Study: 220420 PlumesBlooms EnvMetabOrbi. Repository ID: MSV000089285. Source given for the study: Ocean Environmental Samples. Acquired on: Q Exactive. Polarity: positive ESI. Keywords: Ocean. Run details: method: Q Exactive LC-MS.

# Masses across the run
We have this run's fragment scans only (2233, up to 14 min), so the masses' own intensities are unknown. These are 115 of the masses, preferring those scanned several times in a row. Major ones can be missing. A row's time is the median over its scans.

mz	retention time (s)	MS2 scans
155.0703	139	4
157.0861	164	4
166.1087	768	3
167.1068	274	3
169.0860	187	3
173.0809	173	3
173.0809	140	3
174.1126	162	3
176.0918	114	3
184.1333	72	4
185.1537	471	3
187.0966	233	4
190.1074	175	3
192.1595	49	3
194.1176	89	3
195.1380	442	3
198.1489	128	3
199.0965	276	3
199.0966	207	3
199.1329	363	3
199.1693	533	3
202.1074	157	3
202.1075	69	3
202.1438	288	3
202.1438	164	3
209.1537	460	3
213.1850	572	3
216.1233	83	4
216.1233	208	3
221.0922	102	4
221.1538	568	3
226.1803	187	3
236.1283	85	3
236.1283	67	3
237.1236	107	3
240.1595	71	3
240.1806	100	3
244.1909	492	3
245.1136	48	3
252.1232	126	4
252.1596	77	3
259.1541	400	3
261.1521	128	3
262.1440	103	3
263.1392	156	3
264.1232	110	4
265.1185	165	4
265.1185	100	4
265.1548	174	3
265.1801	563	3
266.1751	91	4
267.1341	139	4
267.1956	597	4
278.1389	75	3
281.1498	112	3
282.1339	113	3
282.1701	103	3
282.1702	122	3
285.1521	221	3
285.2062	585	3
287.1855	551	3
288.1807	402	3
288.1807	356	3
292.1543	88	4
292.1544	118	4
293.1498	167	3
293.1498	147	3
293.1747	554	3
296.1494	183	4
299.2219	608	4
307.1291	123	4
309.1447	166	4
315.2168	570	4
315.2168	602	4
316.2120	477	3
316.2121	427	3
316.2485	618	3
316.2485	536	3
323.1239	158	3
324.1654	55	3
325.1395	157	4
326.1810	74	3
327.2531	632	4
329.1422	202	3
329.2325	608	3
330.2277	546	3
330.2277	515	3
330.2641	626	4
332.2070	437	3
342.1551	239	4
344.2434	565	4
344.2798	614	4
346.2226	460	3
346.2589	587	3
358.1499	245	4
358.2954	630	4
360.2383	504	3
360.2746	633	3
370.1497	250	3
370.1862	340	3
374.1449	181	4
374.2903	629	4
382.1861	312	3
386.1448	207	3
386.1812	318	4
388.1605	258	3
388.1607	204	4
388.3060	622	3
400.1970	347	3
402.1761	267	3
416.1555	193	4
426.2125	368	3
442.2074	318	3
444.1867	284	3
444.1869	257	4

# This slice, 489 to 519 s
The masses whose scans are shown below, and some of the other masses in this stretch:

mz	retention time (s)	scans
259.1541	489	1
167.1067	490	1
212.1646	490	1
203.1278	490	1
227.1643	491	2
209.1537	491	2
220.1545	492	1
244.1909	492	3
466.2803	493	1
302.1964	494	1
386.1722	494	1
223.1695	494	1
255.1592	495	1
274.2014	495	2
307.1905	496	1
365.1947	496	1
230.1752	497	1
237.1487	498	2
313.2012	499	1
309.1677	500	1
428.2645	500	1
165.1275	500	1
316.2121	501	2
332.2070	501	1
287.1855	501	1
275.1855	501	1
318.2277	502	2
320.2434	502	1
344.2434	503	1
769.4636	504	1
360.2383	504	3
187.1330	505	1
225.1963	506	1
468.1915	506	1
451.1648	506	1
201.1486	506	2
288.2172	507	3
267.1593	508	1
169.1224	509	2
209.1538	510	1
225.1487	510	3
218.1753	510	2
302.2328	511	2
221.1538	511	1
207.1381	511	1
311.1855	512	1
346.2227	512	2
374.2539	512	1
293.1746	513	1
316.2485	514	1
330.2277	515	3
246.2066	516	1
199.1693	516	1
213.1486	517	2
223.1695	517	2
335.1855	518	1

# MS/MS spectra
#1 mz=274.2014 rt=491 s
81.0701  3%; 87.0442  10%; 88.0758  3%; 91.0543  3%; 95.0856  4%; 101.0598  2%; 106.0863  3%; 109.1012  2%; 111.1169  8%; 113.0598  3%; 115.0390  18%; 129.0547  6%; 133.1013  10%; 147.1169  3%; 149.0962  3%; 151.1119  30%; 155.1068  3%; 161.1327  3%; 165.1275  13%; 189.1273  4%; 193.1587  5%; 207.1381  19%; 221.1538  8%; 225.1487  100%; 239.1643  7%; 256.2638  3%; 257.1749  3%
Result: Likely formula C14H24O4 ([M+NH4]+, ion C14H28NO4+).
Fragment ions: m/z 87.0442 C4H7O2+ | m/z 95.0856 C7H11+ | m/z 111.1169 C8H15+ | m/z 115.0390 C5H7O3+ | m/z 129.0547 C6H9O3+ | m/z 133.1013 C10H13+ | m/z 165.1275 C11H17O+ | m/z 189.1273 C13H17O+ | m/z 193.1587 C13H21O+ | m/z 207.1381 C13H19O2+ | m/z 221.1538 C14H21O2+ | m/z 225.1487 C13H21O3+ | m/z 239.1643 C14H23O3+

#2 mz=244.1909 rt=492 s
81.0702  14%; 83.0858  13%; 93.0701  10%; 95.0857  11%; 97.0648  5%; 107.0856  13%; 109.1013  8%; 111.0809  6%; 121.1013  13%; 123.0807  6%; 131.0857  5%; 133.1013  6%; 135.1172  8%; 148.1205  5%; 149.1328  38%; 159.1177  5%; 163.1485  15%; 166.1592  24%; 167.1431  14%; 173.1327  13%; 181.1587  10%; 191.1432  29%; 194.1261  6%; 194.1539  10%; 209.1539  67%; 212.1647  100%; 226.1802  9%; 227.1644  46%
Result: The ion is C13H26NO3+.
Fragment ions: m/z 81.0702 C6H9+ | m/z 83.0858 C6H11+ | m/z 93.0701 C7H9+ | m/z 95.0857 C7H11+ | m/z 97.0648 C6H9O+ | m/z 107.0856 C8H11+ | m/z 109.1013 C8H13+ | m/z 111.0809 C7H11O+ | m/z 121.1013 C9H13+ | m/z 123.0807 C8H11O+ | m/z 131.0857 C10H11+ | m/z 133.1013 C10H13+ | m/z 135.1172 C10H15+ | m/z 149.1328 C11H17+ | m/z 159.1177 C12H15+ | m/z 163.1485 C12H19+ | m/z 166.1592 C11H20N+ | m/z 167.1431 C11H19O+ | m/z 173.1327 C13H17+ | m/z 181.1587 C12H21O+ | m/z 191.1432 C13H19O+ | m/z 194.1539 C12H20NO+ | m/z 209.1539 C13H21O2+ | m/z 212.1647 C12H22NO2+ | m/z 226.1802 C13H24NO2+ | m/z 227.1644 C13H23O3+

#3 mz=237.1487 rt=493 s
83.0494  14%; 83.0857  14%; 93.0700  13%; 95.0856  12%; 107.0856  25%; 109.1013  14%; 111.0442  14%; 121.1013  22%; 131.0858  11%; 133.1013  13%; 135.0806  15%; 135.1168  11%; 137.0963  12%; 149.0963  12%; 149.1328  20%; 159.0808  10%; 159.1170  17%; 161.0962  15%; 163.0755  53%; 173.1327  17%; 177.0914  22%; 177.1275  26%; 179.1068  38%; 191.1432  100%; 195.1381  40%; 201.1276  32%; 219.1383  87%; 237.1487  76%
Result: The ion is C14H21O3+.
Fragment ions: m/z 83.0494 C5H7O+ | m/z 83.0857 C6H11+ | m/z 93.0700 C7H9+ | m/z 95.0856 C7H11+ | m/z 107.0856 C8H11+ | m/z 109.1013 C8H13+ | m/z 111.0442 C6H7O2+ | m/z 121.1013 C9H13+ | m/z 131.0858 C10H11+ | m/z 133.1013 C10H13+ | m/z 135.0806 C9H11O+ | m/z 135.1168 C10H15+ | m/z 137.0963 C9H13O+ | m/z 149.0963 C10H13O+ | m/z 149.1328 C11H17+ | m/z 159.0808 C11H11O+ | m/z 159.1170 C12H15+ | m/z 161.0962 C11H13O+ | m/z 163.0755 C10H11O2+ | m/z 173.1327 C13H17+ | m/z 177.0914 C11H13O2+ | m/z 177.1275 C12H17O+ | m/z 179.1068 C11H15O2+ | m/z 191.1432 C13H19O+ | m/z 195.1381 C12H19O2+ | m/z 201.1276 C14H17O+ | m/z 219.1383 C14H19O2+ | m/z 237.1487 C14H21O3+ (precursor)

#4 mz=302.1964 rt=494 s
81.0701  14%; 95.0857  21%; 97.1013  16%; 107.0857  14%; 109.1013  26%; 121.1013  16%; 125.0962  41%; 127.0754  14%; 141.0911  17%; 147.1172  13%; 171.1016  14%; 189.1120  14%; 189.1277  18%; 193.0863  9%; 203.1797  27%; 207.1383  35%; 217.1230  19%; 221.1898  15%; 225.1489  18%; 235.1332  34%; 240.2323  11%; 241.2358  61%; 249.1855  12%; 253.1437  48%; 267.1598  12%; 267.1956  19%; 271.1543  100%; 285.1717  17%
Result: Likely formula C15H24O5 ([M+NH4]+, ion C15H28NO5+).
Fragment ions: m/z 81.0701 C6H9+ | m/z 95.0857 C7H11+ | m/z 97.1013 C7H13+ | m/z 107.0857 C8H11+ | m/z 109.1013 C8H13+ | m/z 121.1013 C9H13+ | m/z 125.0962 C8H13O+ | m/z 127.0754 C7H11O2+ | m/z 141.0911 C8H13O2+ | m/z 147.1172 C11H15+ | m/z 171.1016 C9H15O3+ | m/z 189.1120 C9H17O4+ | m/z 189.1277 C13H17O+ | m/z 207.1383 C13H19O2+ | m/z 217.1230 C14H17O2+ | m/z 225.1489 C13H21O3+ | m/z 235.1332 C14H19O3+ | m/z 253.1437 C14H21O4+ | m/z 267.1598 C15H23O4+ | m/z 271.1543 C14H23O5+

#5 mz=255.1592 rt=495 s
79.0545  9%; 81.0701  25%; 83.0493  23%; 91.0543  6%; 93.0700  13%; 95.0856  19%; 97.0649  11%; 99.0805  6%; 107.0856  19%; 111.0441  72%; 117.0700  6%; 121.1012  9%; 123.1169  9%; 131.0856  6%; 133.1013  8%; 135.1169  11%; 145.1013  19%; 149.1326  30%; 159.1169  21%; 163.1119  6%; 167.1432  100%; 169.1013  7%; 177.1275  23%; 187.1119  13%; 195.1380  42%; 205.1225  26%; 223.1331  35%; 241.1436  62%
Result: Likely formula C14H22O4 ([M+H]+, ion C14H23O4+).
Fragment ions: m/z 79.0545 C6H7+ | m/z 81.0701 C6H9+ | m/z 83.0493 C5H7O+ | m/z 91.0543 C7H7+ | m/z 93.0700 C7H9+ | m/z 95.0856 C7H11+ | m/z 97.0649 C6H9O+ | m/z 99.0805 C6H11O+ | m/z 107.0856 C8H11+ | m/z 111.0441 C6H7O2+ | m/z 117.0700 C9H9+ | m/z 121.1012 C9H13+ | m/z 123.1169 C9H15+ | m/z 131.0856 C10H11+ | m/z 133.1013 C10H13+ | m/z 135.1169 C10H15+ | m/z 145.1013 C11H13+ | m/z 149.1326 C11H17+ | m/z 159.1169 C12H15+ | m/z 163.1119 C11H15O+ | m/z 167.1432 C11H19O+ | m/z 169.1013 C13H13+ | m/z 177.1275 C12H17O+ | m/z 187.1119 C13H15O+ | m/z 195.1380 C12H19O2+ | m/z 205.1225 C13H17O2+ | m/z 223.1331 C13H19O3+ | m/z 241.1436 C13H21O4+

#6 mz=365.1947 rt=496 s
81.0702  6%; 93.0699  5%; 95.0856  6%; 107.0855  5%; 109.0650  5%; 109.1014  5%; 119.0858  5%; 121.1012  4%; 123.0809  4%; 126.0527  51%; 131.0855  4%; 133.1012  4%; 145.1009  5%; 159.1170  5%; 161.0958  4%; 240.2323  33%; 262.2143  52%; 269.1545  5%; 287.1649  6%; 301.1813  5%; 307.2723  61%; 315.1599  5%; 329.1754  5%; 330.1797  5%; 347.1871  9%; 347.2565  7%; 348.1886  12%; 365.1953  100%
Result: Likely formula C20H28O6 ([M+H]+, ion C20H29O6+).

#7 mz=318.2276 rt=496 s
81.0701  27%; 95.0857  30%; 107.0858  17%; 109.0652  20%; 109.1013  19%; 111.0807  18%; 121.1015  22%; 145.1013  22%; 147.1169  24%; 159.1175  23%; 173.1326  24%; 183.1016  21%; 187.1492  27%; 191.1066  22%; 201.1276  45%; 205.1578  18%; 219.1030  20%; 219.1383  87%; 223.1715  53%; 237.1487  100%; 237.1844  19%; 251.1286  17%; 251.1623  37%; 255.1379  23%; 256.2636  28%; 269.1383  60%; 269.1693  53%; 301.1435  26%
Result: Best ion formula, uncertain: C16H32NO5+. A better scan would help confirm this.
Fragment ions: m/z 81.0701 C6H9+ | m/z 95.0857 C7H11+ | m/z 107.0858 C8H11+ | m/z 109.0652 C7H9O+ | m/z 109.1013 C8H13+ | m/z 111.0807 C7H11O+ | m/z 121.1015 C9H13+ | m/z 145.1013 C11H13+ | m/z 147.1169 C11H15+ | m/z 159.1175 C12H15+ | m/z 173.1326 C13H17+ | m/z 187.1492 C14H19+ | m/z 201.1276 C14H17O+ | m/z 219.1383 C14H19O2+ | m/z 237.1487 C14H21O3+ | m/z 237.1844 C15H25O2+

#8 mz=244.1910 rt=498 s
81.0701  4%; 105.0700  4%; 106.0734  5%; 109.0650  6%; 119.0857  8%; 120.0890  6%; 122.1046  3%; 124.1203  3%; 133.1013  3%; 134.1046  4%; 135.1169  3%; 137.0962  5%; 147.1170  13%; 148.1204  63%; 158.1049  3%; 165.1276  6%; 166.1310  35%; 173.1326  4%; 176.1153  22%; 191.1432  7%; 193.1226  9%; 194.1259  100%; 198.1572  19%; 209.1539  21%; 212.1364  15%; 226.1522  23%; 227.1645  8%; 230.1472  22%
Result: The ion is C13H26NO3+. A better scan would help confirm this. Much of the strong signal is not assigned to this ion.

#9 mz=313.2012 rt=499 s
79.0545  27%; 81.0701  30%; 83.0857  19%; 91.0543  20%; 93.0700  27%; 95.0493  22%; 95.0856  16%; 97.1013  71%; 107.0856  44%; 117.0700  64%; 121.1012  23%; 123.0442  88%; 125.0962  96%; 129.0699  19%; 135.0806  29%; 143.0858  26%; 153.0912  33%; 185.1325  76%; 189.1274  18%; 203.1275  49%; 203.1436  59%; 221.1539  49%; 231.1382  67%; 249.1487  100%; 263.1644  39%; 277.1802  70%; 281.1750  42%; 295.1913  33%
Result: Likely formula C17H28O5 ([M+H]+, ion C17H29O5+).
Fragment ions: m/z 79.0545 C6H7+ | m/z 81.0701 C6H9+ | m/z 83.0857 C6H11+ | m/z 91.0543 C7H7+ | m/z 93.0700 C7H9+ | m/z 95.0493 C6H7O+ | m/z 95.0856 C7H11+ | m/z 97.1013 C7H13+ | m/z 107.0856 C8H11+ | m/z 117.0700 C9H9+ | m/z 121.1012 C9H13+ | m/z 123.0442 C7H7O2+ | m/z 125.0962 C8H13O+ | m/z 129.0699 C10H9+ | m/z 135.0806 C9H11O+ | m/z 143.0858 C11H11+ | m/z 153.0912 C9H13O2+ | m/z 185.1325 C14H17+ | m/z 203.1275 C10H19O4+ | m/z 203.1436 C14H19O+ | m/z 221.1539 C14H21O2+ | m/z 231.1382 C15H19O2+ | m/z 249.1487 C15H21O3+ | m/z 263.1644 C16H23O3+ | m/z 277.1802 C17H25O3+ | m/z 281.1750 C16H25O4+ | m/z 295.1913 C17H27O4+

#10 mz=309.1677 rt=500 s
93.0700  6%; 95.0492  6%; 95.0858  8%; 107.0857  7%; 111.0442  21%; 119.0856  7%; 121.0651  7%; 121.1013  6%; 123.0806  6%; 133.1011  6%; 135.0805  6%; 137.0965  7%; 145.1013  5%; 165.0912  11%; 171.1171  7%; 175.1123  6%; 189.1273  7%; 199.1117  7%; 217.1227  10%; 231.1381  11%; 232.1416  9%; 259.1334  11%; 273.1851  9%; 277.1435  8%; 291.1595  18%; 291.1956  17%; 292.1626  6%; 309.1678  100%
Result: Low-mass fragments fit 171.1171 C13H15+, 145.1013 C11H13+, 137.0965 C9H13O+, 133.1011 C10H13+, 123.0806 C8H11O+, 121.1013 C9H13+, 119.0856 C9H11+, 111.0442 C6H7O2+, 107.0857 C8H11+, 95.0858 C7H11+, 95.0492 C6H7O+, 93.0700 C7H9+. Formula: undetermined. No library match.

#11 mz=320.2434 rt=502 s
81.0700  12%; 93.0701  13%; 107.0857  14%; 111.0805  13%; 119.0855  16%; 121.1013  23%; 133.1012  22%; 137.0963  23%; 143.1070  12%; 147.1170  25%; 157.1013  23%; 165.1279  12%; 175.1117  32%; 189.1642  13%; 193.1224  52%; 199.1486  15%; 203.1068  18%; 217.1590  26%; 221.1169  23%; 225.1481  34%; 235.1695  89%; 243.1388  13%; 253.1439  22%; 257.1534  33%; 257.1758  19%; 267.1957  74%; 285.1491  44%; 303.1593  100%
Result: Best ion formula, uncertain: C16H34NO5+. This ion alone may not settle the call.
Fragment ions: m/z 81.0700 C6H9+ | m/z 93.0701 C7H9+ | m/z 107.0857 C8H11+ | m/z 111.0805 C7H11O+ | m/z 119.0855 C9H11+ | m/z 121.1013 C9H13+ | m/z 133.1012 C10H13+ | m/z 137.0963 C9H13O+ | m/z 143.1070 C8H15O2+ | m/z 147.1170 C11H15+ | m/z 157.1013 C12H13+ | m/z 165.1279 C11H17O+ | m/z 175.1117 C12H15O+ | m/z 189.1642 C14H21+ | m/z 217.1590 C15H21O+ | m/z 225.1481 C13H21O3+ | m/z 235.1695 C15H23O2+ | m/z 257.1758 C14H25O4+ | m/z 267.1957 C16H27O3+

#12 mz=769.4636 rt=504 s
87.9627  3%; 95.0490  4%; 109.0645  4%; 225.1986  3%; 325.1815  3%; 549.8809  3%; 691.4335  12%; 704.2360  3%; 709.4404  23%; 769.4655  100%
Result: Low-mass fragments fit 109.0645 C7H9O+, 95.0490 C6H7O+. Formula: undetermined. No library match.

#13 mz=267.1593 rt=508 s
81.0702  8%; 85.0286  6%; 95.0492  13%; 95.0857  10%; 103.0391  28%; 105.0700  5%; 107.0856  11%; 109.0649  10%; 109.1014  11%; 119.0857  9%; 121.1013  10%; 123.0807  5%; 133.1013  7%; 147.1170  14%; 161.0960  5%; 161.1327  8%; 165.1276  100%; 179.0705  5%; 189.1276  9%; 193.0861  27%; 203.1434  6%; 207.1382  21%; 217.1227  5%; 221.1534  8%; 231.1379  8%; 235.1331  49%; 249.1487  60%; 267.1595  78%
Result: The ion is C15H23O4+.
Fragment ions: m/z 81.0702 C6H9+ | m/z 85.0286 C4H5O2+ | m/z 95.0492 C6H7O+ | m/z 95.0857 C7H11+ | m/z 103.0391 C4H7O3+ | m/z 105.0700 C8H9+ | m/z 107.0856 C8H11+ | m/z 109.0649 C7H9O+ | m/z 109.1014 C8H13+ | m/z 119.0857 C9H11+ | m/z 121.1013 C9H13+ | m/z 123.0807 C8H11O+ | m/z 133.1013 C10H13+ | m/z 147.1170 C11H15+ | m/z 161.0960 C11H13O+ | m/z 161.1327 C12H17+ | m/z 165.1276 C11H17O+ | m/z 179.0705 C10H11O3+ | m/z 189.1276 C13H17O+ | m/z 193.0861 C11H13O3+ | m/z 203.1434 C14H19O+ | m/z 207.1382 C13H19O2+ | m/z 217.1227 C14H17O2+ | m/z 221.1534 C14H21O2+ | m/z 231.1379 C15H19O2+ | m/z 235.1331 C14H19O3+ | m/z 249.1487 C15H21O3+ | m/z 267.1595 C15H23O4+ (precursor)

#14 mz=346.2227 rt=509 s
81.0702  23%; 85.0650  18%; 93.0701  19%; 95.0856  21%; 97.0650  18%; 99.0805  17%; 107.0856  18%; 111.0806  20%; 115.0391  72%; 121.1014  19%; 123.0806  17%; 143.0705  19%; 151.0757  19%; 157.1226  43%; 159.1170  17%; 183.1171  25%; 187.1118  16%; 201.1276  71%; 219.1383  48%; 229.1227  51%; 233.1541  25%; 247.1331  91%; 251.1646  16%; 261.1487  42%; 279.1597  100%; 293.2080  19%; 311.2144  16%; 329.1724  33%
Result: Likely formula C17H28O6 ([M+NH4]+, ion C17H32NO6+).
Fragment ions: m/z 81.0702 C6H9+ | m/z 85.0650 C5H9O+ | m/z 93.0701 C7H9+ | m/z 95.0856 C7H11+ | m/z 97.0650 C6H9O+ | m/z 99.0805 C6H11O+ | m/z 107.0856 C8H11+ | m/z 111.0806 C7H11O+ | m/z 115.0391 C5H7O3+ | m/z 121.1014 C9H13+ | m/z 123.0806 C8H11O+ | m/z 143.0705 C7H11O3+ | m/z 151.0757 C9H11O2+ | m/z 157.1226 C9H17O2+ | m/z 159.1170 C12H15+ | m/z 183.1171 C14H15+ | m/z 187.1118 C13H15O+ | m/z 201.1276 C14H17O+ | m/z 219.1383 C14H19O2+ | m/z 229.1227 C15H17O2+ | m/z 233.1541 C15H21O2+ | m/z 247.1331 C15H19O3+ | m/z 251.1646 C15H23O3+ | m/z 261.1487 C16H21O3+ | m/z 279.1597 C16H23O4+

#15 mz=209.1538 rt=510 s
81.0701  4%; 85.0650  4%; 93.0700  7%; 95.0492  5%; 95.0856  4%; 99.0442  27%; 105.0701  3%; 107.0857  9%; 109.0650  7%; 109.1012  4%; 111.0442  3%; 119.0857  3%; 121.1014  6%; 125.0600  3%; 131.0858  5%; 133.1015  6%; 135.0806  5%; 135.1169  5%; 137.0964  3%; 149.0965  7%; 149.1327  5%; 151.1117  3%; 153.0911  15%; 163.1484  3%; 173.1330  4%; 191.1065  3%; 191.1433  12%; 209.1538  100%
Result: The ion is C13H21O2+.
Fragment ions: m/z 81.0701 C6H9+ | m/z 85.0650 C5H9O+ | m/z 93.0700 C7H9+ | m/z 95.0492 C6H7O+ | m/z 95.0856 C7H11+ | m/z 99.0442 C5H7O2+ | m/z 105.0701 C8H9+ | m/z 107.0857 C8H11+ | m/z 109.0650 C7H9O+ | m/z 109.1012 C8H13+ | m/z 111.0442 C6H7O2+ | m/z 119.0857 C9H11+ | m/z 121.1014 C9H13+ | m/z 125.0600 C7H9O2+ | m/z 131.0858 C10H11+ | m/z 133.1015 C10H13+ | m/z 135.0806 C9H11O+ | m/z 135.1169 C10H15+ | m/z 137.0964 C9H13O+ | m/z 149.0965 C10H13O+ | m/z 149.1327 C11H17+ | m/z 151.1117 C10H15O+ | m/z 153.0911 C9H13O2+ | m/z 163.1484 C12H19+ | m/z 173.1330 C13H17+ | m/z 191.1433 C13H19O+ | m/z 209.1538 C13H21O2+ (precursor)

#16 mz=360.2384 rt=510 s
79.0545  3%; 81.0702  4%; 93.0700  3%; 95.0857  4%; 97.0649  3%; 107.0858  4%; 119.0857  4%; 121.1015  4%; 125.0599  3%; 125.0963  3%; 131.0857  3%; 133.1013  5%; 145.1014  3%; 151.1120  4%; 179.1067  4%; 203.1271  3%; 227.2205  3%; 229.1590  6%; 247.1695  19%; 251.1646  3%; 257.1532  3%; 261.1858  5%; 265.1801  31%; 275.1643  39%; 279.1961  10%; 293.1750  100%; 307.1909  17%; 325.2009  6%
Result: Likely formula C18H30O6 ([M+NH4]+, ion C18H34NO6+).
Fragment ions: m/z 81.0702 C6H9+ | m/z 95.0857 C7H11+ | m/z 133.1013 C10H13+ | m/z 151.1120 C10H15O+ | m/z 179.1067 C11H15O2+ | m/z 229.1590 C16H21O+ | m/z 247.1695 C16H23O2+ | m/z 261.1858 C17H25O2+ | m/z 265.1801 C16H25O3+ | m/z 275.1643 C17H23O3+ | m/z 279.1961 C17H27O3+ | m/z 293.1750 C17H25O4+ | m/z 307.1909 C18H27O4+ | m/z 325.2009 C18H29O5+

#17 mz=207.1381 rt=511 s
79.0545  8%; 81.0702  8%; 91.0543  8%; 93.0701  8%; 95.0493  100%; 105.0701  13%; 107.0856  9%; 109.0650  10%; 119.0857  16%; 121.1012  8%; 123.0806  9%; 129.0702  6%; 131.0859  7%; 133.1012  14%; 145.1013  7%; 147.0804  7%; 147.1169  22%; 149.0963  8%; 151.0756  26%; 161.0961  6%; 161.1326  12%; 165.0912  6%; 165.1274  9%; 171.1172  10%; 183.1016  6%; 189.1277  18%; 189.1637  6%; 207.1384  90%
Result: The ion is C13H19O2+.
Fragment ions: m/z 79.0545 C6H7+ | m/z 81.0702 C6H9+ | m/z 91.0543 C7H7+ | m/z 93.0701 C7H9+ | m/z 95.0493 C6H7O+ | m/z 105.0701 C8H9+ | m/z 107.0856 C8H11+ | m/z 109.0650 C7H9O+ | m/z 119.0857 C9H11+ | m/z 121.1012 C9H13+ | m/z 123.0806 C8H11O+ | m/z 129.0702 C10H9+ | m/z 131.0859 C10H11+ | m/z 133.1012 C10H13+ | m/z 145.1013 C11H13+ | m/z 147.0804 C10H11O+ | m/z 147.1169 C11H15+ | m/z 149.0963 C10H13O+ | m/z 151.0756 C9H11O2+ | m/z 161.0961 C11H13O+ | m/z 161.1326 C12H17+ | m/z 165.0912 C10H13O2+ | m/z 165.1274 C11H17O+ | m/z 171.1172 C13H15+ | m/z 189.1277 C13H17O+ | m/z 207.1384 C13H19O2+ (precursor)

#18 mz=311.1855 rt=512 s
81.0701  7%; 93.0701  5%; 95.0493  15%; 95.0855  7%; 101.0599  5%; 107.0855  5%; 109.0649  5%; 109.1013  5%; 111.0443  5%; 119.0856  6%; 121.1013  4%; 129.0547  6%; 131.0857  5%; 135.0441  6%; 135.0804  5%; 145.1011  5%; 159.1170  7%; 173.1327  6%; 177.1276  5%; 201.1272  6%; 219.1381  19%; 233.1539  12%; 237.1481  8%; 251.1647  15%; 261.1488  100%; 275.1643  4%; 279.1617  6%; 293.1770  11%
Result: Comes out with scan 14, and together they fit one molecule, C17H28O6, as [M+NH4]+ there and [M+H-H2O]+ here. That would make the ion C17H27O5+.
Fragment ions: m/z 81.0701 C6H9+ | m/z 93.0701 C7H9+ | m/z 95.0493 C6H7O+ | m/z 95.0855 C7H11+ | m/z 101.0599 C5H9O2+ | m/z 107.0855 C8H11+ | m/z 109.0649 C7H9O+ | m/z 109.1013 C8H13+ | m/z 111.0443 C6H7O2+ | m/z 119.0856 C9H11+ | m/z 121.1013 C9H13+ | m/z 129.0547 C6H9O3+ | m/z 131.0857 C10H11+ | m/z 135.0441 C8H7O2+ | m/z 135.0804 C9H11O+ | m/z 145.1011 C11H13+ | m/z 159.1170 C12H15+ | m/z 173.1327 C13H17+ | m/z 177.1276 C12H17O+ | m/z 201.1272 C14H17O+ | m/z 219.1381 C14H19O2+ | m/z 233.1539 C15H21O2+ | m/z 237.1481 C14H21O3+ | m/z 251.1647 C15H23O3+ | m/z 261.1488 C16H21O3+ | m/z 275.1643 C17H23O3+

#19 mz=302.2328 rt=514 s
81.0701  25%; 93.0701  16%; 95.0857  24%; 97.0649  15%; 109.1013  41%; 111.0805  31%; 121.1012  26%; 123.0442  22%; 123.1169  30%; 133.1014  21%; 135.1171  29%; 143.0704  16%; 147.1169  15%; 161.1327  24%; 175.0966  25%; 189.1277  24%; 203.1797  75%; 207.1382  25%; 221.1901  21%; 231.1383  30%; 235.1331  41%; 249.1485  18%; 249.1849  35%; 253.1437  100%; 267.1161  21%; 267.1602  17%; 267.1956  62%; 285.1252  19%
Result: Likely formula C16H28O4 ([M+NH4]+, ion C16H32NO4+). A better scan would help confirm this.
Fragment ions: m/z 81.0701 C6H9+ | m/z 93.0701 C7H9+ | m/z 95.0857 C7H11+ | m/z 97.0649 C6H9O+ | m/z 109.1013 C8H13+ | m/z 111.0805 C7H11O+ | m/z 121.1012 C9H13+ | m/z 123.0442 C7H7O2+ | m/z 123.1169 C9H15+ | m/z 133.1014 C10H13+ | m/z 135.1171 C10H15+ | m/z 143.0704 C7H11O3+ | m/z 147.1169 C11H15+ | m/z 161.1327 C12H17+ | m/z 175.0966 C8H15O4+ | m/z 189.1277 C13H17O+ | m/z 203.1797 C15H23+ | m/z 207.1382 C13H19O2+ | m/z 221.1901 C15H25O+ | m/z 249.1849 C16H25O2+ | m/z 267.1956 C16H27O3+

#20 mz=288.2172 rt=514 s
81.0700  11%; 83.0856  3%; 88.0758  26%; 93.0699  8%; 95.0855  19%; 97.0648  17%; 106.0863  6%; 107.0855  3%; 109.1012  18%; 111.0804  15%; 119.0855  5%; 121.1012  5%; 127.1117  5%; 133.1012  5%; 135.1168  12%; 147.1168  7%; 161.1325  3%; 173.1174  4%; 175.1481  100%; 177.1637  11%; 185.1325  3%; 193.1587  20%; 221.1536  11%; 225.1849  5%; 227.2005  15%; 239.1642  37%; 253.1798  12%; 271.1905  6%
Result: The ion is C15H30NO4+.
Fragment ions: m/z 81.0700 C6H9+ | m/z 93.0699 C7H9+ | m/z 95.0855 C7H11+ | m/z 97.0648 C6H9O+ | m/z 109.1012 C8H13+ | m/z 111.0804 C7H11O+ | m/z 119.0855 C9H11+ | m/z 121.1012 C9H13+ | m/z 127.1117 C8H15O+ | m/z 133.1012 C10H13+ | m/z 135.1168 C10H15+ | m/z 147.1168 C11H15+ | m/z 173.1174 C9H17O3+ | m/z 175.1481 C13H19+ | m/z 177.1637 C13H21+ | m/z 193.1587 C13H21O+ | m/z 221.1536 C14H21O2+ | m/z 225.1849 C14H25O2+ | m/z 227.2005 C14H27O2+ | m/z 239.1642 C14H23O3+ | m/z 253.1798 C15H25O3+ | m/z 271.1905 C15H27O4+

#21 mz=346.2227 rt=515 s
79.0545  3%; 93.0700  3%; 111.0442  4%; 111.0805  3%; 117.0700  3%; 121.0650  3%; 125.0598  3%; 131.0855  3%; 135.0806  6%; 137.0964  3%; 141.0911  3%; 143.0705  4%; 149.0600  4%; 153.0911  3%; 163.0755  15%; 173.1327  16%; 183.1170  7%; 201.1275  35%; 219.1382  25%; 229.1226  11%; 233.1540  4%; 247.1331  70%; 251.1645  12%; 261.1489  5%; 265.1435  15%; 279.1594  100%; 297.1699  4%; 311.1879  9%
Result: Likely formula C17H28O6 ([M+NH4]+, ion C17H32NO6+).
Fragment ions: m/z 135.0806 C9H11O+ | m/z 163.0755 C10H11O2+ | m/z 173.1327 C13H17+ | m/z 183.1170 C14H15+ | m/z 201.1275 C14H17O+ | m/z 219.1382 C14H19O2+ | m/z 229.1226 C15H17O2+ | m/z 233.1540 C15H21O2+ | m/z 247.1331 C15H19O3+ | m/z 251.1645 C15H23O3+ | m/z 261.1489 C16H21O3+ | m/z 265.1435 C15H21O4+ | m/z 279.1594 C16H23O4+ | m/z 297.1699 C16H25O5+

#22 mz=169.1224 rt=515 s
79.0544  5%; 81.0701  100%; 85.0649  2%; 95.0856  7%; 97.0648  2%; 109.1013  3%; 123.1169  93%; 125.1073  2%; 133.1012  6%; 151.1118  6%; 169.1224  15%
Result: The ion is C10H17O2+. May be an in-source fragment.
Fragment ions: m/z 79.0544 C6H7+ | m/z 81.0701 C6H9+ | m/z 95.0856 C7H11+ | m/z 123.1169 C9H15+ | m/z 133.1012 C10H13+ | m/z 151.1118 C10H15O+ | m/z 169.1224 C10H17O2+ (precursor)

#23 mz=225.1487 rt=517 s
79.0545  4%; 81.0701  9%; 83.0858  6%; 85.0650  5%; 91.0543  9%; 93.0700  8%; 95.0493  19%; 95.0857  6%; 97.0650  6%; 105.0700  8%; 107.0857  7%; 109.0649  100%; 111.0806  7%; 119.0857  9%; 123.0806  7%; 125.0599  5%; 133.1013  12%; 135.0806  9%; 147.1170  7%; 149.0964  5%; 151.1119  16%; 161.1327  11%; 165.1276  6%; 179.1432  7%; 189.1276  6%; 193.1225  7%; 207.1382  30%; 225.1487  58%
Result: The ion is C13H21O3+.
Fragment ions: m/z 79.0545 C6H7+ | m/z 81.0701 C6H9+ | m/z 83.0858 C6H11+ | m/z 85.0650 C5H9O+ | m/z 91.0543 C7H7+ | m/z 93.0700 C7H9+ | m/z 95.0493 C6H7O+ | m/z 95.0857 C7H11+ | m/z 97.0650 C6H9O+ | m/z 105.0700 C8H9+ | m/z 107.0857 C8H11+ | m/z 109.0649 C7H9O+ | m/z 111.0806 C7H11O+ | m/z 119.0857 C9H11+ | m/z 123.0806 C8H11O+ | m/z 125.0599 C7H9O2+ | m/z 133.1013 C10H13+ | m/z 135.0806 C9H11O+ | m/z 147.1170 C11H15+ | m/z 149.0964 C10H13O+ | m/z 151.1119 C10H15O+ | m/z 161.1327 C12H17+ | m/z 165.1276 C11H17O+ | m/z 179.1432 C12H19O+ | m/z 189.1276 C13H17O+ | m/z 193.1225 C12H17O2+ | m/z 207.1382 C13H19O2+ | m/z 225.1487 C13H21O3+ (precursor)

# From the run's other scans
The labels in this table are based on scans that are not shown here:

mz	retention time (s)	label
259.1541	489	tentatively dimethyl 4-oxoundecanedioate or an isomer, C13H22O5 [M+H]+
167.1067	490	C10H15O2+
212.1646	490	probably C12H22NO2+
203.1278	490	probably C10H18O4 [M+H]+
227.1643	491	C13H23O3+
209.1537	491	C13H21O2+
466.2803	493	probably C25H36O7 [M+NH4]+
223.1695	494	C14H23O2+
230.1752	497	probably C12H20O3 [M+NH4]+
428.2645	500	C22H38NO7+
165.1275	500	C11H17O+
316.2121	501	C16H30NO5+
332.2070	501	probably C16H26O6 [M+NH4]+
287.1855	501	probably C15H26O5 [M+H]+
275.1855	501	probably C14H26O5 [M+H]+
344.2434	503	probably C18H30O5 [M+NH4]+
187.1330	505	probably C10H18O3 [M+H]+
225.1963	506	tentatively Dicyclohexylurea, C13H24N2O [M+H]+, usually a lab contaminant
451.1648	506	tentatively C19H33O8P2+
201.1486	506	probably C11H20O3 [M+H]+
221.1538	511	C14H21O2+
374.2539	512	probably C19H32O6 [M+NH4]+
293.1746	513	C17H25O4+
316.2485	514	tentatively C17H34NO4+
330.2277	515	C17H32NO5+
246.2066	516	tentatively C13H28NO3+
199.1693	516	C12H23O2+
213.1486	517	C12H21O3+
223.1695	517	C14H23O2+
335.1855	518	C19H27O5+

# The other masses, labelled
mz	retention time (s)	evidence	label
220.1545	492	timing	probably [M+NH4]+ of the molecule that gives 203.1278 (C10H18O4)
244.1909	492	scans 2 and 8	C13H26NO3+
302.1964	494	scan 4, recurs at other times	probably C15H24O5 [M+NH4]+ (perhaps background, or a peak's tail)
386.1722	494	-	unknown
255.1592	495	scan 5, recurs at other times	probably C14H22O4 [M+H]+ (perhaps background, or a peak's tail)
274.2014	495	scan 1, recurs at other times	probably C14H24O4 [M+NH4]+ (perhaps background, or a peak's tail)
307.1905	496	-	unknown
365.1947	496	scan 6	probably C20H28O6 [M+H]+
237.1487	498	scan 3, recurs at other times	C14H21O3+ (perhaps background, or a peak's tail)
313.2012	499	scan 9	probably C17H28O5 [M+H]+
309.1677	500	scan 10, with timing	probably [M+Na]+ of the molecule that gives 287.1855 (C15H26O5)
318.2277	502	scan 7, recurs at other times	tentatively C16H32NO5+ (perhaps background, or a peak's tail)
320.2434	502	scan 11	tentatively C16H34NO5+
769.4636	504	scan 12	unknown
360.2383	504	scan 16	probably C18H30O6 [M+NH4]+
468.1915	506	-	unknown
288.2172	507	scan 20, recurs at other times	C15H30NO4+ (perhaps background, or a peak's tail)
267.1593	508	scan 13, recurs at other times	C15H23O4+ (perhaps background, or a peak's tail)
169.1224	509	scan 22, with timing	probably [M+H-H2O]+ of the molecule that gives 187.1330 (C10H18O3)
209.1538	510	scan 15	C13H21O2+
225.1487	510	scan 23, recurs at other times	C13H21O3+ (perhaps background, or a peak's tail)
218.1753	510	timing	probably [M+NH4]+ of the molecule that gives 201.1486 (C11H20O3)
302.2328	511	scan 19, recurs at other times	probably C16H28O4 [M+NH4]+ (perhaps background, or a peak's tail)
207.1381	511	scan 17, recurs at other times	C13H19O2+ (perhaps background, or a peak's tail)
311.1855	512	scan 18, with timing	probably [M+H-H2O]+ of the molecule that gives 346.2227 (C17H28O6)
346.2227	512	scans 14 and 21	probably C17H28O6 [M+NH4]+

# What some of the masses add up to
- At 490 s, 2 masses probably come from one molecule, C10H18O4: 203.1278 [M+H]+ and 220.1545 [M+NH4]+.
- At 501 s, 2 masses probably come from one molecule, C15H26O5: 287.1855 [M+H]+ and 309.1677 [M+Na]+.
- At 505 s, 2 masses probably come from one molecule, C10H18O3: 187.1330 [M+H]+ and 169.1224 [M+H-H2O]+.
- At 506 s, 2 masses probably come from one molecule, C11H20O3: 201.1486 [M+H]+ and 218.1753 [M+NH4]+.
- At 512 s, 2 masses probably come from one molecule, C17H28O6: 346.2227 [M+NH4]+ and 311.1855 [M+H-H2O]+.